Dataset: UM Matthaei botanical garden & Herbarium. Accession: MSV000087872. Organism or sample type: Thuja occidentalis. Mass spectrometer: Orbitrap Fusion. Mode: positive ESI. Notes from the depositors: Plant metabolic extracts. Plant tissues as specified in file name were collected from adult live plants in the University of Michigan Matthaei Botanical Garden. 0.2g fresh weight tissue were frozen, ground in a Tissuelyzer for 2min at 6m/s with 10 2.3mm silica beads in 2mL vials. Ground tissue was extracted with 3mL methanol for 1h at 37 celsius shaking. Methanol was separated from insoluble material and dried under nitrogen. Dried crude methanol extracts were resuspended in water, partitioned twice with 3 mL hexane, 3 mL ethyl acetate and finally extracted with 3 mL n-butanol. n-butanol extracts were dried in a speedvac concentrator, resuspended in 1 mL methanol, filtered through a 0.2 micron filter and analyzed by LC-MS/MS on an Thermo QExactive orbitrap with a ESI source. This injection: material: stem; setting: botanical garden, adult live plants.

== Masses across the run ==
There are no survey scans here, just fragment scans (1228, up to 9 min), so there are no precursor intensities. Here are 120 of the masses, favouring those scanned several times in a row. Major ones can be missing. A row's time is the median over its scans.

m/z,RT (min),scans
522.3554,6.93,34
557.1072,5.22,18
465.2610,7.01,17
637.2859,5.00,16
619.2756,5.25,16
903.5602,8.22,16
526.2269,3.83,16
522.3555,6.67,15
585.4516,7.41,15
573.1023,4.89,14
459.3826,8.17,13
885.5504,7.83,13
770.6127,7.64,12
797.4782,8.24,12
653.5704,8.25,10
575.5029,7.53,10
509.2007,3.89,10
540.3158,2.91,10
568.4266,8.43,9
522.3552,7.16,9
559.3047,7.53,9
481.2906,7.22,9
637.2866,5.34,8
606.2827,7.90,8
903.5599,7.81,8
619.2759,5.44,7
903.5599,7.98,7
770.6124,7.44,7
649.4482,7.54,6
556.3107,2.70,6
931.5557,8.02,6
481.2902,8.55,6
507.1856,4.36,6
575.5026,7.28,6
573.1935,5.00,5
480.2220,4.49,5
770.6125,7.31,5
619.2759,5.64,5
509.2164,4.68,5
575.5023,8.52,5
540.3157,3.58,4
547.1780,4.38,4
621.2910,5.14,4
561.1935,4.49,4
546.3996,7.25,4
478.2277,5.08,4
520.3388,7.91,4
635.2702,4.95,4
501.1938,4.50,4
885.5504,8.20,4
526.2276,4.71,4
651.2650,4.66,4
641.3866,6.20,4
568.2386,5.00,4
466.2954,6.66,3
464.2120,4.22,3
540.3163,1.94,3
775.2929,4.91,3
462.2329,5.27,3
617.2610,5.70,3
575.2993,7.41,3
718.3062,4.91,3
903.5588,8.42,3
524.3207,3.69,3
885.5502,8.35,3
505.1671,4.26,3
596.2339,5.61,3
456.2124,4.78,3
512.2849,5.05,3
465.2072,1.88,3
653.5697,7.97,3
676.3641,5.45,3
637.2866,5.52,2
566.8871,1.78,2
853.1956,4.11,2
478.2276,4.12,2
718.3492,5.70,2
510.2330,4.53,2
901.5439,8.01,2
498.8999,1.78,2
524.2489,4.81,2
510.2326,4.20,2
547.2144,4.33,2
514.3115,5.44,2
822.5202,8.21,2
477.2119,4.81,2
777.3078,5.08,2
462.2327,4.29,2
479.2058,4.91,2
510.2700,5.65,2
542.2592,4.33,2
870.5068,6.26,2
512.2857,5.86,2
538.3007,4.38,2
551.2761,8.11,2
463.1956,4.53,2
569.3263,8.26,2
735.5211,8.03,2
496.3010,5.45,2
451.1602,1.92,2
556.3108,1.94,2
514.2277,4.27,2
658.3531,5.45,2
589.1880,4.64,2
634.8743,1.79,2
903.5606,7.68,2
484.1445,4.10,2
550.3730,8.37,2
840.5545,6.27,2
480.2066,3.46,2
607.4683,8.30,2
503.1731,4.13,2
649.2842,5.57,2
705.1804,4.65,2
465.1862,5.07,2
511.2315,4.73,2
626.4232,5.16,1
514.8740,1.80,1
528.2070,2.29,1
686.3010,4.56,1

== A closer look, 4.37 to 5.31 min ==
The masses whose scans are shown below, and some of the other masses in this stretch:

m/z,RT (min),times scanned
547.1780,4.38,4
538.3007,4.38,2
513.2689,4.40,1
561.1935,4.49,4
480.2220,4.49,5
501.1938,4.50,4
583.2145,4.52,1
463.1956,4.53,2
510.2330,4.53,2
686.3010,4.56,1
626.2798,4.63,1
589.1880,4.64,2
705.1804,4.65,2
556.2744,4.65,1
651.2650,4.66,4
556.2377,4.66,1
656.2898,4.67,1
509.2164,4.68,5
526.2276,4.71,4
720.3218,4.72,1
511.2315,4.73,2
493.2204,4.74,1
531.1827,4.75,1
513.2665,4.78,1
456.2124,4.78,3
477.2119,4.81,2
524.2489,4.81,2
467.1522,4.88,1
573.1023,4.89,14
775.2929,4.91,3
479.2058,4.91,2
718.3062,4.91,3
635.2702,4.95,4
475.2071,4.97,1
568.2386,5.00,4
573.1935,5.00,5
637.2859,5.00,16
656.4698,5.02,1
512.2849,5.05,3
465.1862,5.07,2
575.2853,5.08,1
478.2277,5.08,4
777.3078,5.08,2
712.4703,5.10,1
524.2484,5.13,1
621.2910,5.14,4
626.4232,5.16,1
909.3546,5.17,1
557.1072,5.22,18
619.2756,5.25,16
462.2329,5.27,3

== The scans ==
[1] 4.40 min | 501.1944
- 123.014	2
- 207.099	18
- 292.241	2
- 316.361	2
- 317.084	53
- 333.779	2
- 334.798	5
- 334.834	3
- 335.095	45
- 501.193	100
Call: The ion is C21H34NaO12+. (p = 0.98).
Fragment ions:
207.099 = C10H16NaO3+
317.084 = C11H18NaO9+ (loss of C10H16O3)
335.095 = C11H20NaO10+ (loss of C10H14O2)
501.193 = C21H34NaO12+ (precursor)

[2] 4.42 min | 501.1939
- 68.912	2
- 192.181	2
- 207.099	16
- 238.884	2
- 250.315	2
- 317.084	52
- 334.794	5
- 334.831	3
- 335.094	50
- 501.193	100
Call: The ion is C21H34NaO12+. (p = 0.98).
Fragment ions:
207.099 = C10H16NaO3+
317.084 = C11H18NaO9+ (loss of C10H16O3)
335.094 = C11H20NaO10+ (loss of C10H14O2)
501.193 = C21H34NaO12+ (precursor)

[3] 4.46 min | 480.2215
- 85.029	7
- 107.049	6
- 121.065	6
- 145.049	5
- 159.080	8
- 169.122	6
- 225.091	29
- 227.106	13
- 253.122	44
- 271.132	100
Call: Ion C24H34NO9+, likely [M+NH4]+ of C24H30O9; structure open. (p = 0.86).
Fragment ions:
85.029 = C4H5O2+
107.049 = C7H7O+
121.065 = C8H9O+
145.049 = C6H9O4+
159.080 = C11H11O+
169.122 = C10H17O2+
225.091 = C15H13O2+
227.106 = C15H15O2+
253.122 = C17H17O2+
271.132 = C17H19O3+
Possible structures for C24H30O9 [M+NH4]+ (probability):
OCCCc1ccc2c(c1)C(CO)C(c1ccc(OC3OC(CO)C(O)C(O)C3O)cc1)O2 9%
OCCCc1ccc2c(c1)C(COC1OC(CO)C(O)C(O)C1O)C(c1ccc(O)cc1)O2 (in silico) 5%
none of these 86%

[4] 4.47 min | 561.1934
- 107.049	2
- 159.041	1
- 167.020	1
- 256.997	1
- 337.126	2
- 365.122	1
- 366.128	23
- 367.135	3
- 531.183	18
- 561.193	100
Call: Ion C26H34NaO12+, likely [M+Na]+ of C26H34O12; structure open. (p = 0.94).
Fragment ions:
107.049 = C7H7O+
159.041 = C8H8NaO2+
167.020 = C4H7O7+
337.126 = C15H22NaO7+
366.128 = C16H23NaO8+•
367.135 = C16H24NaO8+ (loss of C10H10O4)
531.183 = C25H32NaO11+ (loss of CH2O)
561.193 = C26H34NaO12+ (precursor)
Possible structures for C26H34O12 [M+Na]+ (probability):
COc1cc(C(=O)C(CO)Oc2ccc(CCCOC3OC(CO)C(O)C(O)C3O)cc2OC)ccc1O (in silico) 14%
none of these 86%

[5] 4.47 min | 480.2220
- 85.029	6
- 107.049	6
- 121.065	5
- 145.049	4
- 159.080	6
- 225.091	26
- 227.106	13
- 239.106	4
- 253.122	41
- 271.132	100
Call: Ion C24H34NO9+, likely [M+NH4]+ of C24H30O9; structure open. (p = 0.86).
Fragment ions:
85.029 = C4H5O2+
107.049 = C7H7O+
121.065 = C8H9O+
159.080 = C11H11O+
225.091 = C15H13O2+
227.106 = C15H15O2+
239.106 = C16H15O2+
253.122 = C17H17O2+
271.132 = C17H19O3+
Possible structures for C24H30O9 [M+NH4]+ (probability):
OCCCc1ccc2c(c1)C(CO)C(c1ccc(OC3OC(CO)C(O)C(O)C3O)cc1)O2 9%
OCCCc1ccc2c(c1)C(COC1OC(CO)C(O)C(O)C1O)C(c1ccc(O)cc1)O2 (in silico) 5%
none of these 86%

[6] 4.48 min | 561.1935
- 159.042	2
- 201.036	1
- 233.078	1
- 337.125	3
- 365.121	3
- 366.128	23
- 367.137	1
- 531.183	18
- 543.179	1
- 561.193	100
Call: Ion C26H34NaO12+, likely [M+Na]+ of C26H34O12; structure open. (p = 0.94).
Fragment ions:
159.042 = C8H8NaO2+
201.036 = C6H10NaO6+
337.125 = C15H22NaO7+
365.121 = C16H22NaO8+ (loss of C10H12O4)
366.128 = C16H23NaO8+•
367.137 = C16H24NaO8+ (loss of C10H10O4)
531.183 = C25H32NaO11+ (loss of CH2O)
561.193 = C26H34NaO12+ (precursor)
Possible structures for C26H34O12 [M+Na]+ (probability):
COc1cc(C(=O)C(CO)Oc2ccc(CCCOC3OC(CO)C(O)C(O)C3O)cc2OC)ccc1O (in silico) 14%
none of these 86%

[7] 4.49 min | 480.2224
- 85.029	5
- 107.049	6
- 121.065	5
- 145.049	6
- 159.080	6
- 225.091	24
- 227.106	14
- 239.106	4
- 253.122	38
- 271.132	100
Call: Ion C24H34NO9+, likely [M+NH4]+ of C24H30O9; structure open. (p = 0.86).
Fragment ions:
85.029 = C4H5O2+
107.049 = C7H7O+
121.065 = C8H9O+
145.049 = C6H9O4+
159.080 = C11H11O+
225.091 = C15H13O2+
227.106 = C15H15O2+
253.122 = C17H17O2+
271.132 = C17H19O3+
Possible structures for C24H30O9 [M+NH4]+ (probability):
OCCCc1ccc2c(c1)C(CO)C(c1ccc(OC3OC(CO)C(O)C(O)C3O)cc1)O2 9%
OCCCc1ccc2c(c1)C(COC1OC(CO)C(O)C(O)C1O)C(c1ccc(O)cc1)O2 (in silico) 5%
none of these 86%

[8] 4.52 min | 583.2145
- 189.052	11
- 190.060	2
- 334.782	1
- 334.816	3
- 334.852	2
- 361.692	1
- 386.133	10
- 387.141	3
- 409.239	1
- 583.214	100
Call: Ion formula probably C29H36NaO11+. (p = 0.51).
Fragment ions:
189.052 = C9H10NaO3+
190.060 = C9H11NaO3+•
386.133 = C19H23NaO7+•
387.141 = C19H24NaO7+ (loss of C10H12O4)
409.239 = C26H33O4+ (loss of C3H3NaO7)
583.214 = C29H36NaO11+ (precursor)

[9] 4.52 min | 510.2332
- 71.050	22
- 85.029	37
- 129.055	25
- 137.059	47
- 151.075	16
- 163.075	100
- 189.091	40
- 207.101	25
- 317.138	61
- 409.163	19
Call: [M+NH4]+ of C25H32O10; a weak lead is Massonianoside B, COc1cc(C2Oc3c(O)cc(CCCO)cc3C2CO)ccc1OC1OC(C)C(O)C(O)C1O or something close to it. (p = 0.52).
Fragment ions:
71.050 = C4H7O+
85.029 = C4H5O2+
129.055 = C6H9O3+
137.059 = C8H9O2+
151.075 = C9H11O2+
163.075 = C10H11O2+
189.091 = C12H13O2+
207.101 = C12H15O3+
317.138 = C18H21O5+ (loss of C7H15NO5)
409.163 = C24H25O6+

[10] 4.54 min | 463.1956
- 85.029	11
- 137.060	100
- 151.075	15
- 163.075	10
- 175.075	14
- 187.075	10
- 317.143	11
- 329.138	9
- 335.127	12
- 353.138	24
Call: Ion formula probably C24H31O9+. (p = 0.81).
Fragment ions:
85.029 = C4H5O2+
137.060 = C8H9O2+
151.075 = C9H11O2+
163.075 = C10H11O2+
175.075 = C11H11O2+
187.075 = C12H11O2+
329.138 = C19H21O5+ (loss of C5H10O4)
335.127 = C21H19O4+
353.138 = C21H21O5+

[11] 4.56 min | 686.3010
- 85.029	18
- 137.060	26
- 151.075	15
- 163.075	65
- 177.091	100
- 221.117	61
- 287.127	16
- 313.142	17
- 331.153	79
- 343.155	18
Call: Ion C32H48NO15+, likely [M+NH4]+ of C32H44O15; structure open. (p = 0.96). Likely class: 2-arylbenzofuran flavonoids.
Fragment ions:
85.029 = C4H5O2+
137.060 = C8H9O2+
151.075 = C9H11O2+
163.075 = C10H11O2+
177.091 = C11H13O2+
221.117 = C13H17O3+
287.127 = C17H19O4+
331.153 = C19H23O5+
343.155 = C20H23O5+
Possible structures for C32H44O15 [M+NH4]+ (probability):
COc1cc(C2Oc3c(OC)cc(CCCO)cc3C2COC2OC(COC3OC(C)C(O)C(O)C3O)C(O)C(O)C2O)ccc1O 18%
COc1cc(C2Oc3c(OC)cc(CCCOC4OC(CO)C(O)C(O)C4O)cc3C2COC2OC(C)C(O)C(O)C2O)ccc1O 14%
COc1cc(C2Oc3c(OC)cc(CCCO)cc3C2COC2OC(CO)C(O)C(O)C2O)ccc1OC1OC(C)C(O)C(O)C1O (in silico) 6%
none of these 62%

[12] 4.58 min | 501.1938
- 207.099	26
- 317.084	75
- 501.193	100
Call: Ion C21H34NaO12+, likely [M+Na]+ of C21H34O12; structure open. (p = 0.99).
Fragment ions:
207.099 = C10H16NaO3+
317.084 = C11H18NaO9+ (loss of C10H16O3)
501.193 = C21H34NaO12+ (precursor)
Possible structures for C21H34O12 [M+Na]+ (probability):
CC(C)(O)C1CC=C(C(=O)OC2OC(COC3OCC(O)C(O)C3O)C(O)C(O)C2O)CC1 16%
none of these 84%

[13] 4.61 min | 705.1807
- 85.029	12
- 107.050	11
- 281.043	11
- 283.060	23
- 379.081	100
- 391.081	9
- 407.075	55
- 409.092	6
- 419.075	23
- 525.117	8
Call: Ion formula probably C36H33O15+. (p = 0.78).
Fragment ions:
85.029 = C4H5O2+
107.050 = C7H7O+
283.060 = C16H11O5+
379.081 = C21H15O7+
391.081 = C22H15O7+
407.075 = C22H15O8+
409.092 = C22H17O8+
419.075 = C23H15O8+
525.117 = C30H21O9+ (loss of C6H12O6)

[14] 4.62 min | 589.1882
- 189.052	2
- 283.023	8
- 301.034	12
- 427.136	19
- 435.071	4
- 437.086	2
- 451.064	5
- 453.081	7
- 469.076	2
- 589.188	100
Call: Ion C27H34NaO13+, likely [M+Na]+ of C27H34O13; structure open. A better scan would help confirm this. (p = 0.87).
Fragment ions:
189.052 = C9H10NaO3+
301.034 = C15H9O7+
427.136 = C21H24NaO8+ (loss of C6H10O5)
589.188 = C27H34NaO13+ (precursor)

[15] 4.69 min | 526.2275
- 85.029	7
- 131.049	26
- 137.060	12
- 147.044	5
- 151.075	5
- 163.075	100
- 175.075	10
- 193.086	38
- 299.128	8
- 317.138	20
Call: Ion C25H36NO11+, likely [M+NH4]+ of C25H32O11; structure open. (p = 0.99).
Fragment ions:
85.029 = C4H5O2+
131.049 = C9H7O+
137.060 = C8H9O2+
147.044 = C9H7O2+
151.075 = C9H11O2+
163.075 = C10H11O2+
175.075 = C11H11O2+
193.086 = C11H13O3+
299.128 = C18H19O4+
317.138 = C18H21O5+
Possible structures for C25H32O11 [M+NH4]+ (probability):
4,7'-Epoxy-3'-methoxy-4',5,9,9'-lignanetetrol 9'-glucoside, COc1cc(C2Oc3c(O)cc(CCCO)cc3C2COC2OC(CO)C(O)C(O)C2O)ccc1O 6%
COc1cc(C2Oc3cc(CCCO)ccc3OC2COC2OC(CO)C(O)C(O)C2O)ccc1O (in silico) 4%
none of these 90%

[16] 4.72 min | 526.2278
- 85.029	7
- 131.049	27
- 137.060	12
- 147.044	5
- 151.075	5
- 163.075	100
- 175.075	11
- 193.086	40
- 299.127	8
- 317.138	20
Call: Ion C25H36NO11+, likely [M+NH4]+ of C25H32O11; structure open. (p = 0.99).
Fragment ions:
85.029 = C4H5O2+
131.049 = C9H7O+
137.060 = C8H9O2+
147.044 = C9H7O2+
151.075 = C9H11O2+
163.075 = C10H11O2+
175.075 = C11H11O2+
193.086 = C11H13O3+
299.127 = C18H19O4+
317.138 = C18H21O5+
Possible structures for C25H32O11 [M+NH4]+ (probability):
4,7'-Epoxy-3'-methoxy-4',5,9,9'-lignanetetrol 9'-glucoside, COc1cc(C2Oc3c(O)cc(CCCO)cc3C2COC2OC(CO)C(O)C(O)C2O)ccc1O 6%
COc1cc(C2Oc3cc(CCCO)ccc3OC2COC2OC(CO)C(O)C(O)C2O)ccc1O (in silico) 4%
none of these 90%

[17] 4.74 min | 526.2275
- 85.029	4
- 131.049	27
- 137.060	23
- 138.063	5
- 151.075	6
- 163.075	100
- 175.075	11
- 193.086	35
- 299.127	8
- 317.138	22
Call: Ion C25H36NO11+, likely [M+NH4]+ of C25H32O11; structure open. (p = 0.99).
Fragment ions:
85.029 = C4H5O2+
131.049 = C9H7O+
137.060 = C8H9O2+
151.075 = C9H11O2+
163.075 = C10H11O2+
175.075 = C11H11O2+
193.086 = C11H13O3+
299.127 = C18H19O4+
317.138 = C18H21O5+
Possible structures for C25H32O11 [M+NH4]+ (probability):
4,7'-Epoxy-3'-methoxy-4',5,9,9'-lignanetetrol 9'-glucoside, COc1cc(C2Oc3c(O)cc(CCCO)cc3C2COC2OC(CO)C(O)C(O)C2O)ccc1O 6%
COc1cc(C2Oc3cc(CCCO)ccc3OC2COC2OC(CO)C(O)C(O)C2O)ccc1O (in silico) 4%
none of these 90%

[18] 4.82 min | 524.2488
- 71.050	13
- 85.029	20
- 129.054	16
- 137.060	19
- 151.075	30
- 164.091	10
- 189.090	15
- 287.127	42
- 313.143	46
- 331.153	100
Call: [M+NH4]+ of C26H34O10. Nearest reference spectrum Icariside E4, COc1cc(C2Oc3c(OC)cc(CCCO)cc3C2CO)ccc1OC1OC(C)C(O)C(O)C1O; the fit is partial, so an isomer is as likely.
Fragment ions:
71.050 = C4H7O+
85.029 = C4H5O2+
129.054 = C6H9O3+
137.060 = C8H9O2+
151.075 = C9H11O2+
164.091 = C6H14NO4+
287.127 = C17H19O4+
313.143 = C19H21O4+
331.153 = C19H23O5+ (loss of C7H15NO5)

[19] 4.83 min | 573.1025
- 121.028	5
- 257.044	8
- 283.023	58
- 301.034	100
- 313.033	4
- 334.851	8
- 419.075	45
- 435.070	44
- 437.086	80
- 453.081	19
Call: Ranked ion formulas (unconfirmed): C30H21O12+, score 0.73. Top candidate: [M+H]+ of C30H20O12. Assuming C30H21O12+: assigned product ions: 453.081 C23H17O10+, 437.086 C23H17O9+, 435.070 C23H15O9+, 419.075 C23H15O8+, 313.033 C16H9O7+, 301.034 C15H9O7+, 257.044 C14H9O5+, 121.028 C7H5O2+.

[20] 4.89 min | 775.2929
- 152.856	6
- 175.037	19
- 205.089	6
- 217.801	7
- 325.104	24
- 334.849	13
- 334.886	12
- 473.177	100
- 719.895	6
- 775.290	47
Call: Ion formula probably C37H47N2O16+. This ion alone may not settle the call. (p = 0.67).
Fragment ions:
325.104 = C14H17N2O7+
473.177 = C20H29N2O11+
775.290 = C37H47N2O16+ (precursor)

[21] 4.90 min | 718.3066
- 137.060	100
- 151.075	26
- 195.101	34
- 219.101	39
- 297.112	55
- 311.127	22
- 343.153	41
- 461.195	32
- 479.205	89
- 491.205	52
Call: Ion C36H48NO14+, likely [M+NH4]+ of C36H44O14; structure open. (p = 0.97).
Fragment ions:
137.060 = C8H9O2+
151.075 = C9H11O2+
195.101 = C11H15O3+
219.101 = C13H15O3+
297.112 = C18H17O4+
311.127 = C19H19O4+
343.153 = C20H23O5+
461.195 = C28H29O6+
479.205 = C28H31O7+
491.205 = C29H31O7+

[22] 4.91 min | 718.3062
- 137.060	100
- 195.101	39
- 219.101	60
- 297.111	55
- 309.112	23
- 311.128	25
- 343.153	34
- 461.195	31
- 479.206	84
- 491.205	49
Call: Ion C36H48NO14+, likely [M+NH4]+ of C36H44O14; structure open. (p = 0.97).
Fragment ions:
137.060 = C8H9O2+
195.101 = C11H15O3+
219.101 = C13H15O3+
297.111 = C18H17O4+
309.112 = C19H17O4+
311.128 = C19H19O4+
343.153 = C20H23O5+
461.195 = C28H29O6+
479.206 = C28H31O7+
491.205 = C29H31O7+

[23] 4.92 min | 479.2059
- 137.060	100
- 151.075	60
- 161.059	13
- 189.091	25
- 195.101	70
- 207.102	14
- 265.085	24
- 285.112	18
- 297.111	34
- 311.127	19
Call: Ion formula probably C28H31O7+. (p = 0.81).
Fragment ions:
137.060 = C8H9O2+
151.075 = C9H11O2+
161.059 = C10H9O2+
189.091 = C12H13O2+
195.101 = C11H15O3+
207.102 = C12H15O3+
265.085 = C17H13O3+
285.112 = C17H17O4+ (loss of C11H14O3)
297.111 = C18H17O4+ (loss of C10H14O3)
311.127 = C19H19O4+ (loss of C9H12O3)

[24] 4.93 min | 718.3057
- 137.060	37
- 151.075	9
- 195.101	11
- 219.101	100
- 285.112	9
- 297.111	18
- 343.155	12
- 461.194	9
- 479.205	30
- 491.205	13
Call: Ion C36H48NO14+, likely [M+NH4]+ of C36H44O14; structure open. (p = 0.97). Likely class: 2-arylbenzofuran flavonoids.
Fragment ions:
137.060 = C8H9O2+
151.075 = C9H11O2+
195.101 = C11H15O3+
219.101 = C13H15O3+
285.112 = C17H17O4+
297.111 = C18H17O4+
343.155 = C20H23O5+
479.205 = C28H31O7+
491.205 = C29H31O7+

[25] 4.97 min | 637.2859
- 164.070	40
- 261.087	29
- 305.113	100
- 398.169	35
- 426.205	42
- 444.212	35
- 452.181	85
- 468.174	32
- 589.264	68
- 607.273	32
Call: Formula C32H35F3N8O3 ([M+H]+), rings plus double bonds: 18. No structure assigned.
Fragment ions:
164.070 = C9H10NO2+
305.113 = C21H15F2+
589.264 = C31H32F3N8O+ (loss of CH4O2)
607.273 = C31H34F3N8O2+ (loss of CH2O)

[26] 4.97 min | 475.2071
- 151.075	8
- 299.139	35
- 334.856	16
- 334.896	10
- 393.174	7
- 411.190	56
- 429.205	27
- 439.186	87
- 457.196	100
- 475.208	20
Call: The ion is C24H31N2O8+. (p = 0.91).
Fragment ions:
151.075 = C9H11O2+
299.139 = C17H19N2O3+ (loss of C7H12O5)
411.190 = C23H27N2O5+ (loss of CH2O2 + H2O)
429.205 = C23H29N2O6+ (loss of CH2O2)
439.186 = C24H27N2O6+ (loss of 2 H2O)
457.196 = C24H29N2O7+ (loss of H2O)
475.208 = C24H31N2O8+ (precursor)

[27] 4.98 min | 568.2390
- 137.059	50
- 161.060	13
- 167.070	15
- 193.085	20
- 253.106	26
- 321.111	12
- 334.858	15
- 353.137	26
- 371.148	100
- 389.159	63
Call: Ion C27H38NO12+, likely [M+NH4]+ of C27H34O12; structure open. (p = 0.98).
Fragment ions:
137.059 = C8H9O2+
161.060 = C10H9O2+
167.070 = C9H11O3+
193.085 = C11H13O3+
253.106 = C13H17O5+
371.148 = C21H23O6+ (loss of C6H15NO6)
389.159 = C21H25O7+ (loss of C6H13NO5)

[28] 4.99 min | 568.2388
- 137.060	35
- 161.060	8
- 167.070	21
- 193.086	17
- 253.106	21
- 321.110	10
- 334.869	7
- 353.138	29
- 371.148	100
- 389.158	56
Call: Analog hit: Styraxlignolide f | COc1ccc(CC2C(=O)OCC2Cc2ccc(OC3OC(CO)C(O)C(O)C3O)c(OC)c2)cc1OC | [M+NH4]+ | delta +15.9949 | +O. 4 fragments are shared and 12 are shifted. That gives C27H34O12 ([M+NH4]+). Most simply an extra oxygen (hydroxylated or oxidized form), position undetermined. The link is tentative.
Fragment ions:
137.060 = C8H9O2+
161.060 = C10H9O2+
167.070 = C9H11O3+
193.086 = C11H13O3+
253.106 = C13H17O5+
371.148 = C21H23O6+ (loss of C6H15NO6)
389.158 = C21H25O7+ (loss of C6H13NO5)

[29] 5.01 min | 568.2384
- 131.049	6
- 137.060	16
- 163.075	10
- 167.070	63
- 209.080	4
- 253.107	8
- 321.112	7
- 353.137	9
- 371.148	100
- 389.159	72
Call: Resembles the [M+NH4]+ spectrum of Styraxlignolide f (COc1ccc(CC2C(=O)OCC2Cc2ccc(OC3OC(CO)C(O)C(O)C3O)c(OC)c2)cc1OC, m/z 552.2439); the precursor differs by +O. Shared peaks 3, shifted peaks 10. Ion C27H38NO12+, neutral C27H34O12. The link is tentative.
Fragment ions:
137.060 = C8H9O2+
163.075 = C10H11O2+
167.070 = C9H11O3+
253.107 = C13H17O5+
371.148 = C21H23O6+ (loss of C6H15NO6)
389.159 = C21H25O7+ (loss of C6H13NO5)

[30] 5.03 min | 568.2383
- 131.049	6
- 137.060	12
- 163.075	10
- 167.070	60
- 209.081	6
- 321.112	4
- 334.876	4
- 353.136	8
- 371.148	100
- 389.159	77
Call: Ion C27H38NO12+, likely [M+NH4]+ of C27H34O12; structure open. (p = 1.00). Likely class: Lignan glycosides.
Fragment ions:
131.049 = C9H7O+
137.060 = C8H9O2+
163.075 = C10H11O2+
167.070 = C9H11O3+
209.081 = C11H13O4+
371.148 = C21H23O6+ (loss of C6H15NO6)
389.159 = C21H25O7+ (loss of C6H13NO5)

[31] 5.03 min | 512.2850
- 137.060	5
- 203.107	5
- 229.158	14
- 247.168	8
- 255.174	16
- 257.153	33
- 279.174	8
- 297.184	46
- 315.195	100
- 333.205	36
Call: Ion C26H42NO9+, likely [M+NH4]+ of C26H38O9; structure open. (p = 0.96).
Fragment ions:
137.060 = C8H9O2+
203.107 = C13H15O2+
229.158 = C16H21O+
247.168 = C16H23O2+
255.174 = C18H23O+
257.153 = C17H21O2+
279.174 = C20H23O+
315.195 = C20H27O3+ (loss of C6H15NO6)
333.205 = C20H29O4+ (loss of C6H13NO5)

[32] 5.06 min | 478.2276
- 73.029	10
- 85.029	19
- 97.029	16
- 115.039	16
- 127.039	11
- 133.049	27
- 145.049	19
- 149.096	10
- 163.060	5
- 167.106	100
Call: Ion C21H36NO11+, likely [M+NH4]+ of C21H32O11; structure open. (p = 1.00).
Fragment ions:
73.029 = C3H5O2+
85.029 = C4H5O2+
97.029 = C5H5O2+
115.039 = C5H7O3+
127.039 = C6H7O3+
133.049 = C5H9O4+
145.049 = C6H9O4+
149.096 = C10H13O+
163.060 = C6H11O5+
167.106 = C10H15O2+
Possible structures for C21H32O11 [M+NH4]+ (probability):
C=C(C)C1CC=C(C(=O)OC2OC(COC3OCC(O)C(O)C3O)C(O)C(O)C2O)CC1 5%
CC1(C)C2CC=C(C(=O)OC3OC(COC4OCC(O)C(O)C4O)C(O)C(O)C3O)C1C2 5%
none of these 90%

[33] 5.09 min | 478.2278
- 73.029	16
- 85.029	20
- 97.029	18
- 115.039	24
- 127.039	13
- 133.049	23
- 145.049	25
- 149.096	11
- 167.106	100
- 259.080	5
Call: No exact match. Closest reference: jasminoside R, CC1=C(C(=O)OC2OC(COC3OC(CO)C(O)C(O)C3O)C(O)C(O)C2O)C(C)(C)CC=C1 ([M+NH4]+ 508.2389), shifted by -30.0106 (-CH2O). 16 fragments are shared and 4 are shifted. That gives C21H32O11 ([M+NH4]+). Treat the relationship as a lead only.
Fragment ions:
73.029 = C3H5O2+
85.029 = C4H5O2+
97.029 = C5H5O2+
115.039 = C5H7O3+
127.039 = C6H7O3+
133.049 = C5H9O4+
145.049 = C6H9O4+
149.096 = C10H13O+
167.106 = C10H15O2+

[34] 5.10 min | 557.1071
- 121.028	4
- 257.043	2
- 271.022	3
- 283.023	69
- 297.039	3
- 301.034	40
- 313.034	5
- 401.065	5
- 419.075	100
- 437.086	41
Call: Ion formula probably C30H21O11+. (p = 0.66).
Fragment ions:
121.028 = C7H5O2+
301.034 = C15H9O7+
313.034 = C16H9O7+
401.065 = C23H13O7+ (loss of C7H8O4)
419.075 = C23H15O8+ (loss of C7H6O3)
437.086 = C23H17O9+ (loss of C7H4O2)

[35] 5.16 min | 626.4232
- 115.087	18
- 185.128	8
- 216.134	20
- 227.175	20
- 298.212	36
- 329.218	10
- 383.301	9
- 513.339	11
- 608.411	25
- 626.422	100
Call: Ion C30H56N7O7+, likely [M+H]+ of C30H55N7O7; structure open. (p = 0.94). Likely class: Carboxylic acids and derivatives.
Fragment ions:
115.087 = C5H11N2O+
185.128 = C9H17N2O2+
216.134 = C9H18N3O3+
227.175 = C12H23N2O2+
298.212 = C15H28N3O3+
329.218 = C15H29N4O4+
383.301 = C20H39N4O3+
513.339 = C24H45N6O6+ (loss of C6H11NO)
608.411 = C30H54N7O6+ (loss of H2O)
626.422 = C30H56N7O7+ (precursor)

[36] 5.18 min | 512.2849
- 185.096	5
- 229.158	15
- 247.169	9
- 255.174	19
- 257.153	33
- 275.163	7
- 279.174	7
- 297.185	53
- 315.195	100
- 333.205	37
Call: Ion C26H42NO9+, likely [M+NH4]+ of C26H38O9; structure open. (p = 0.96).
Fragment ions:
185.096 = C13H13O+
229.158 = C16H21O+
247.169 = C16H23O2+
255.174 = C18H23O+
257.153 = C17H21O2+
275.163 = C17H23O3+
279.174 = C20H23O+
315.195 = C20H27O3+ (loss of C6H15NO6)
333.205 = C20H29O4+ (loss of C6H13NO5)

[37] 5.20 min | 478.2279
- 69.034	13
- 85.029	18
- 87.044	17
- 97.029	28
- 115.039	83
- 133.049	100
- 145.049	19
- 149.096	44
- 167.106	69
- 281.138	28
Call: Ion C21H36NO11+, likely [M+NH4]+ of C21H32O11; structure open. (p = 0.97).
Fragment ions:
69.034 = C4H5O+
85.029 = C4H5O2+
87.044 = C4H7O2+
97.029 = C5H5O2+
115.039 = C5H7O3+
133.049 = C5H9O4+
145.049 = C6H9O4+
149.096 = C10H13O+
167.106 = C10H15O2+
281.138 = C15H21O5+ (loss of C6H15NO6)
Possible structures for C21H32O11 [M+NH4]+ (probability):
C=C(C)C1CC=C(C(=O)OC2OC(COC3OCC(O)C(O)C3O)C(O)C(O)C2O)CC1 5%
CC1(C)C2CC=C(C(=O)OC3OC(COC4OCC(O)C(O)C4O)C(O)C(O)C3O)C1C2 5%
none of these 90%

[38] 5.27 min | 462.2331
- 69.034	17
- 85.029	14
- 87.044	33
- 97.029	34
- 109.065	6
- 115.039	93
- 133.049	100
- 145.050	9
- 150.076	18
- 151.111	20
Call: Ion C21H36NO10+, likely [M+NH4]+ of C21H32O10; structure open. (p = 0.99).
Fragment ions:
69.034 = C4H5O+
85.029 = C4H5O2+
87.044 = C4H7O2+
97.029 = C5H5O2+
109.065 = C7H9O+
115.039 = C5H7O3+
133.049 = C5H9O4+
145.050 = C6H9O4+
150.076 = C5H12NO4+
151.111 = C10H15O+
Possible structures for C21H32O10 [M+NH4]+ (probability):
Cc1ccc(C(C)C)c(OC2OC(COC3OCC(O)(CO)C3O)C(O)C(O)C2O)c1 24%
Cc1ccc(C(C)C)cc1OC1OC(COC2OCC(O)(CO)C2O)C(O)C(O)C1O (in silico) 6%
none of these 70%

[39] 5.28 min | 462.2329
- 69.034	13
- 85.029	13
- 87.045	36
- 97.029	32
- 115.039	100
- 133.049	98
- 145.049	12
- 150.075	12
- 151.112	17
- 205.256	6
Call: Ion C21H36NO10+, likely [M+NH4]+ of C21H32O10; structure open. (p = 0.99).
Fragment ions:
69.034 = C4H5O+
85.029 = C4H5O2+
87.045 = C4H7O2+
97.029 = C5H5O2+
115.039 = C5H7O3+
133.049 = C5H9O4+
145.049 = C6H9O4+
150.075 = C5H12NO4+
151.112 = C10H15O+
Possible structures for C21H32O10 [M+NH4]+ (probability):
Cc1ccc(C(C)C)c(OC2OC(COC3OCC(O)(CO)C3O)C(O)C(O)C2O)c1 24%
Cc1ccc(C(C)C)cc1OC1OC(COC2OCC(O)(CO)C2O)C(O)C(O)C1O (in silico) 6%
none of these 70%

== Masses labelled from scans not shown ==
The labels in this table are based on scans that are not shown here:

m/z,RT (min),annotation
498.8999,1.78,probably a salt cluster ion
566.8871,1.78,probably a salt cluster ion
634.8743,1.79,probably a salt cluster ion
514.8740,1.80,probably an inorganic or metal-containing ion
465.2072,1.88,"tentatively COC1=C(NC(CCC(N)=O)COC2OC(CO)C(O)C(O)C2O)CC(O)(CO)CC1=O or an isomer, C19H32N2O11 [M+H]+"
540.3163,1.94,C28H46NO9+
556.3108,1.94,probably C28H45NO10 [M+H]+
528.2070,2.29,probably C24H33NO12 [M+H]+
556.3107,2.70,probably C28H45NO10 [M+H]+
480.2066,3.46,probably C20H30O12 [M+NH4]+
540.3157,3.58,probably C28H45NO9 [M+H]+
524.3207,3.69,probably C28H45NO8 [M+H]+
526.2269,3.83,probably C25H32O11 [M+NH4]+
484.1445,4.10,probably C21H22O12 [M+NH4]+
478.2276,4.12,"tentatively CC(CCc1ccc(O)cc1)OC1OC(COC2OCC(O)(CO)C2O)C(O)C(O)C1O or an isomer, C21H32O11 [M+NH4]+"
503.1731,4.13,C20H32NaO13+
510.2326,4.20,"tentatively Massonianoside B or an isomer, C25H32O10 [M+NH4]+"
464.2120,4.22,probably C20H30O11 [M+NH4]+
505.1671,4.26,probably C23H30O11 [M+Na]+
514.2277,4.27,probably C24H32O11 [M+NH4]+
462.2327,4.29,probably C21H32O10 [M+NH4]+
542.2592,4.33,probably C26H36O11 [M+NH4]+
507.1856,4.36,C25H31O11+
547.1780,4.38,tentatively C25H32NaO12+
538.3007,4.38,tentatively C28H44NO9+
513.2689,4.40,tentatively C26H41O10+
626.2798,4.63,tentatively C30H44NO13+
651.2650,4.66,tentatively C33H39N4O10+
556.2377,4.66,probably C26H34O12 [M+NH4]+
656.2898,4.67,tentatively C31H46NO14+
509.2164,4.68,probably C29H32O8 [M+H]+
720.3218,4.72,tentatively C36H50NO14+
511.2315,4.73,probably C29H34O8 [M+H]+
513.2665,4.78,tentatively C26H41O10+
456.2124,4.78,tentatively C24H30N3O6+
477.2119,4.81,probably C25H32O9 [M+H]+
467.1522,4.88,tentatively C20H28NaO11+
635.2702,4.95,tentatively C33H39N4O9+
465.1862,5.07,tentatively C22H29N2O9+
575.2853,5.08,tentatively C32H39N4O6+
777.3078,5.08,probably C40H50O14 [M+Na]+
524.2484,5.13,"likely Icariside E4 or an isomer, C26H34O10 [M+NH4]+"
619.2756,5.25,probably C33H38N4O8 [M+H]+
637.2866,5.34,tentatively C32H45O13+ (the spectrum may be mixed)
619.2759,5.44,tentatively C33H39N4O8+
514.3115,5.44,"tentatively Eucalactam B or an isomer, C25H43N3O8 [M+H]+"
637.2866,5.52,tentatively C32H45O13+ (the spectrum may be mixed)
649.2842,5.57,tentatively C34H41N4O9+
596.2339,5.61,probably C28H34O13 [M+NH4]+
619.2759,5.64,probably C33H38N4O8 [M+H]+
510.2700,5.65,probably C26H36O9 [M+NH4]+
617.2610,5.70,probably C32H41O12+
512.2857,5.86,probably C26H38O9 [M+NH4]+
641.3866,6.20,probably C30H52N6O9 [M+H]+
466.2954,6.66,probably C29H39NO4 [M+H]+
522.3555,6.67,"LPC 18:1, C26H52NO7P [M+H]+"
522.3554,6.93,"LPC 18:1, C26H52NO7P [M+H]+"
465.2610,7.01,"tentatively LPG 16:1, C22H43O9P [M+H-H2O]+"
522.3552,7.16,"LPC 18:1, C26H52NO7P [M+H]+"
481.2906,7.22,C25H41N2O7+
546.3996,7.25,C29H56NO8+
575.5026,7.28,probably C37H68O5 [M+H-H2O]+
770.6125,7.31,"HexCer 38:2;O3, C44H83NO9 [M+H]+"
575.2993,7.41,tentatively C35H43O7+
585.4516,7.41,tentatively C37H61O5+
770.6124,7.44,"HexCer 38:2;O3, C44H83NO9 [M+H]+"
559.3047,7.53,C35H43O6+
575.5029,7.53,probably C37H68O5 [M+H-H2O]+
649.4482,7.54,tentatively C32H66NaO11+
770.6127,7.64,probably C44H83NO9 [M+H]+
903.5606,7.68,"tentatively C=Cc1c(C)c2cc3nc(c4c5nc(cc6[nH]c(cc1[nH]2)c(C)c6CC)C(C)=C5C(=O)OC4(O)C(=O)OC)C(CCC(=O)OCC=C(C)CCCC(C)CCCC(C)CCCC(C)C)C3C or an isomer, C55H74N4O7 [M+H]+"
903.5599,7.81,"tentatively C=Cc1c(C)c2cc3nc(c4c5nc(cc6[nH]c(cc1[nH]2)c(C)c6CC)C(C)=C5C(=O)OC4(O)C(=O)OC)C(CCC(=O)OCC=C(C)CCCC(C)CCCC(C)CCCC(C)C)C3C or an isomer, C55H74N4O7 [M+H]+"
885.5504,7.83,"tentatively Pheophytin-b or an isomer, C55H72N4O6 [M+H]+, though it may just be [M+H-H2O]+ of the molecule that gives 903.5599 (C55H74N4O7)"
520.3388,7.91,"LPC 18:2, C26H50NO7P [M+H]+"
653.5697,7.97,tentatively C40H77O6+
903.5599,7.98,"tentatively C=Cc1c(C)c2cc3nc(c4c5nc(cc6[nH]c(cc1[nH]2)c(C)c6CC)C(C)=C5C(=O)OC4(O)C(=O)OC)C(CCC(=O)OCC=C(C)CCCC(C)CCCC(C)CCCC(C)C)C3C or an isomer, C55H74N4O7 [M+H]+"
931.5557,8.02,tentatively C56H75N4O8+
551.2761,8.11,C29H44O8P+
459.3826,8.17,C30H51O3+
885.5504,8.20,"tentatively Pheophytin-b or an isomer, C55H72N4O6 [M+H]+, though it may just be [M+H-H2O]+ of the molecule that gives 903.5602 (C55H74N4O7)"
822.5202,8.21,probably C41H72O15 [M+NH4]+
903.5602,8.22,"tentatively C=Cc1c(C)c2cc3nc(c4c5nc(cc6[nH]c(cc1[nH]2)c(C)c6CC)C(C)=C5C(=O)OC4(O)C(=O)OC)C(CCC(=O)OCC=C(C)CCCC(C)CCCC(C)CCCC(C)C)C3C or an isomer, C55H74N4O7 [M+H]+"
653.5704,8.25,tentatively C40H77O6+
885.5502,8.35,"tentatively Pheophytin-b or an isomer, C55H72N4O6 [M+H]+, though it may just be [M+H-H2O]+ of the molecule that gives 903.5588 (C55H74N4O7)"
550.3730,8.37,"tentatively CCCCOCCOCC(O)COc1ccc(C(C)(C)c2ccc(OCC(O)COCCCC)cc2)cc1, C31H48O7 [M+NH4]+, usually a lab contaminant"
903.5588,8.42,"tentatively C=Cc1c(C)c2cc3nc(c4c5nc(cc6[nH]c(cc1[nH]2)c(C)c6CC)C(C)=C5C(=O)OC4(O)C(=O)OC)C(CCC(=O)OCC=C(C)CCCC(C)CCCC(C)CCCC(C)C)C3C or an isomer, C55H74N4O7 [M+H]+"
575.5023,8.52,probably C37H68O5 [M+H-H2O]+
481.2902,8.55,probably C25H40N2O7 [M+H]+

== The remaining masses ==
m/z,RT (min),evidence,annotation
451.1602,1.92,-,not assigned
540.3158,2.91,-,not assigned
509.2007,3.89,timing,probably [M+H]+ of the molecule that gives 526.2269 (C25H32O11)
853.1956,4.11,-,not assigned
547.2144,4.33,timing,probably [M+Na]+ of the molecule that gives 542.2592 (C26H36O11)
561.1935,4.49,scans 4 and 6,probably C26H34O12 [M+Na]+
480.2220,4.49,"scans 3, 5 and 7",probably C24H30O9 [M+NH4]+
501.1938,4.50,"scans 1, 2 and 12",probably C21H34O12 [M+Na]+
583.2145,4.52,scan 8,tentatively C29H36NaO11+
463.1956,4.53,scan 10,tentatively C24H31O9+
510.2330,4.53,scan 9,"tentatively Massonianoside B or an isomer, C25H32O10 [M+NH4]+"
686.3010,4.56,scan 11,probably C32H44O15 [M+NH4]+
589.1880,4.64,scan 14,probably C27H34O13 [M+Na]+
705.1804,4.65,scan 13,tentatively C36H33O15+
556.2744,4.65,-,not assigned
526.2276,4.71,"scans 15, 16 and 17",probably C25H32O11 [M+NH4]+
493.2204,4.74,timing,probably [M+H-H2O]+ of the molecule that gives 511.2315 (C29H34O8)
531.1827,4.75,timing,probably [M+Na]+ of the molecule that gives 526.2276 (C25H32O11)
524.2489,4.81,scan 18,"tentatively Icariside E4 or an isomer, C26H34O10 [M+NH4]+"
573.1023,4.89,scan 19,not assigned
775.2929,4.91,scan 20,tentatively C37H47N2O16+
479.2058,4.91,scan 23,tentatively C28H31O7+
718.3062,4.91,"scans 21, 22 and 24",probably C36H44O14 [M+NH4]+
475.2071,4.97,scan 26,C24H31N2O8+
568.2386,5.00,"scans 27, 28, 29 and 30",probably C27H34O12 [M+NH4]+
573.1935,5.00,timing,probably [M+Na]+ of the molecule that gives 568.2386 (C27H34O12)
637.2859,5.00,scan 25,probably C32H35F3N8O3 [M+H]+
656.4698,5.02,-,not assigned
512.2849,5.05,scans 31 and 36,probably C26H38O9 [M+NH4]+
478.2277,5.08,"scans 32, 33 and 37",probably C21H32O11 [M+NH4]+
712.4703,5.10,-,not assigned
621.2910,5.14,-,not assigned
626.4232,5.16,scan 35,probably C30H55N7O7 [M+H]+
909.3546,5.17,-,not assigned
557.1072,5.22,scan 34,tentatively C30H21O11+
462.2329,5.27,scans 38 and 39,probably C21H32O10 [M+NH4]+
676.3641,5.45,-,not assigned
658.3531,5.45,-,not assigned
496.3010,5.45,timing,probably [M+H-H2O]+ of the molecule that gives 514.3115 (tentatively Eucalactam B or an isomer)
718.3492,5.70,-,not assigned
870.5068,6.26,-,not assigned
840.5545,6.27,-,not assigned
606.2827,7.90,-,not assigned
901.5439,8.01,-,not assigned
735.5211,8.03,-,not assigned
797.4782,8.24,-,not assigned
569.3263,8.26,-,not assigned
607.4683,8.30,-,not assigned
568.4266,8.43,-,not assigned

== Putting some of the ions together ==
- At 3.83 min, 2 masses probably come from one molecule, C25H32O11: 526.2269 [M+NH4]+ and 509.2007 [M+H]+.
- At 4.33 min, 2 masses probably come from one molecule, C26H36O11: 542.2592 [M+NH4]+ and 547.2144 [M+Na]+.
- At 4.71 min, 2 masses probably come from one molecule, C25H32O11: 526.2276 [M+NH4]+ and 531.1827 [M+Na]+.
- At 4.73 min, 2 masses probably come from one molecule, C29H34O8: 511.2315 [M+H]+ and 493.2204 [M+H-H2O]+.
- At 5.00 min, 2 masses probably come from one molecule, C27H34O12: 568.2386 [M+NH4]+ and 573.1935 [M+Na]+.
- At 5.44 min, 2 masses probably come from one molecule, tentatively Eucalactam B or an isomer (C25H43N3O8): 514.3115 [M+H]+ and 496.3010 [M+H-H2O]+.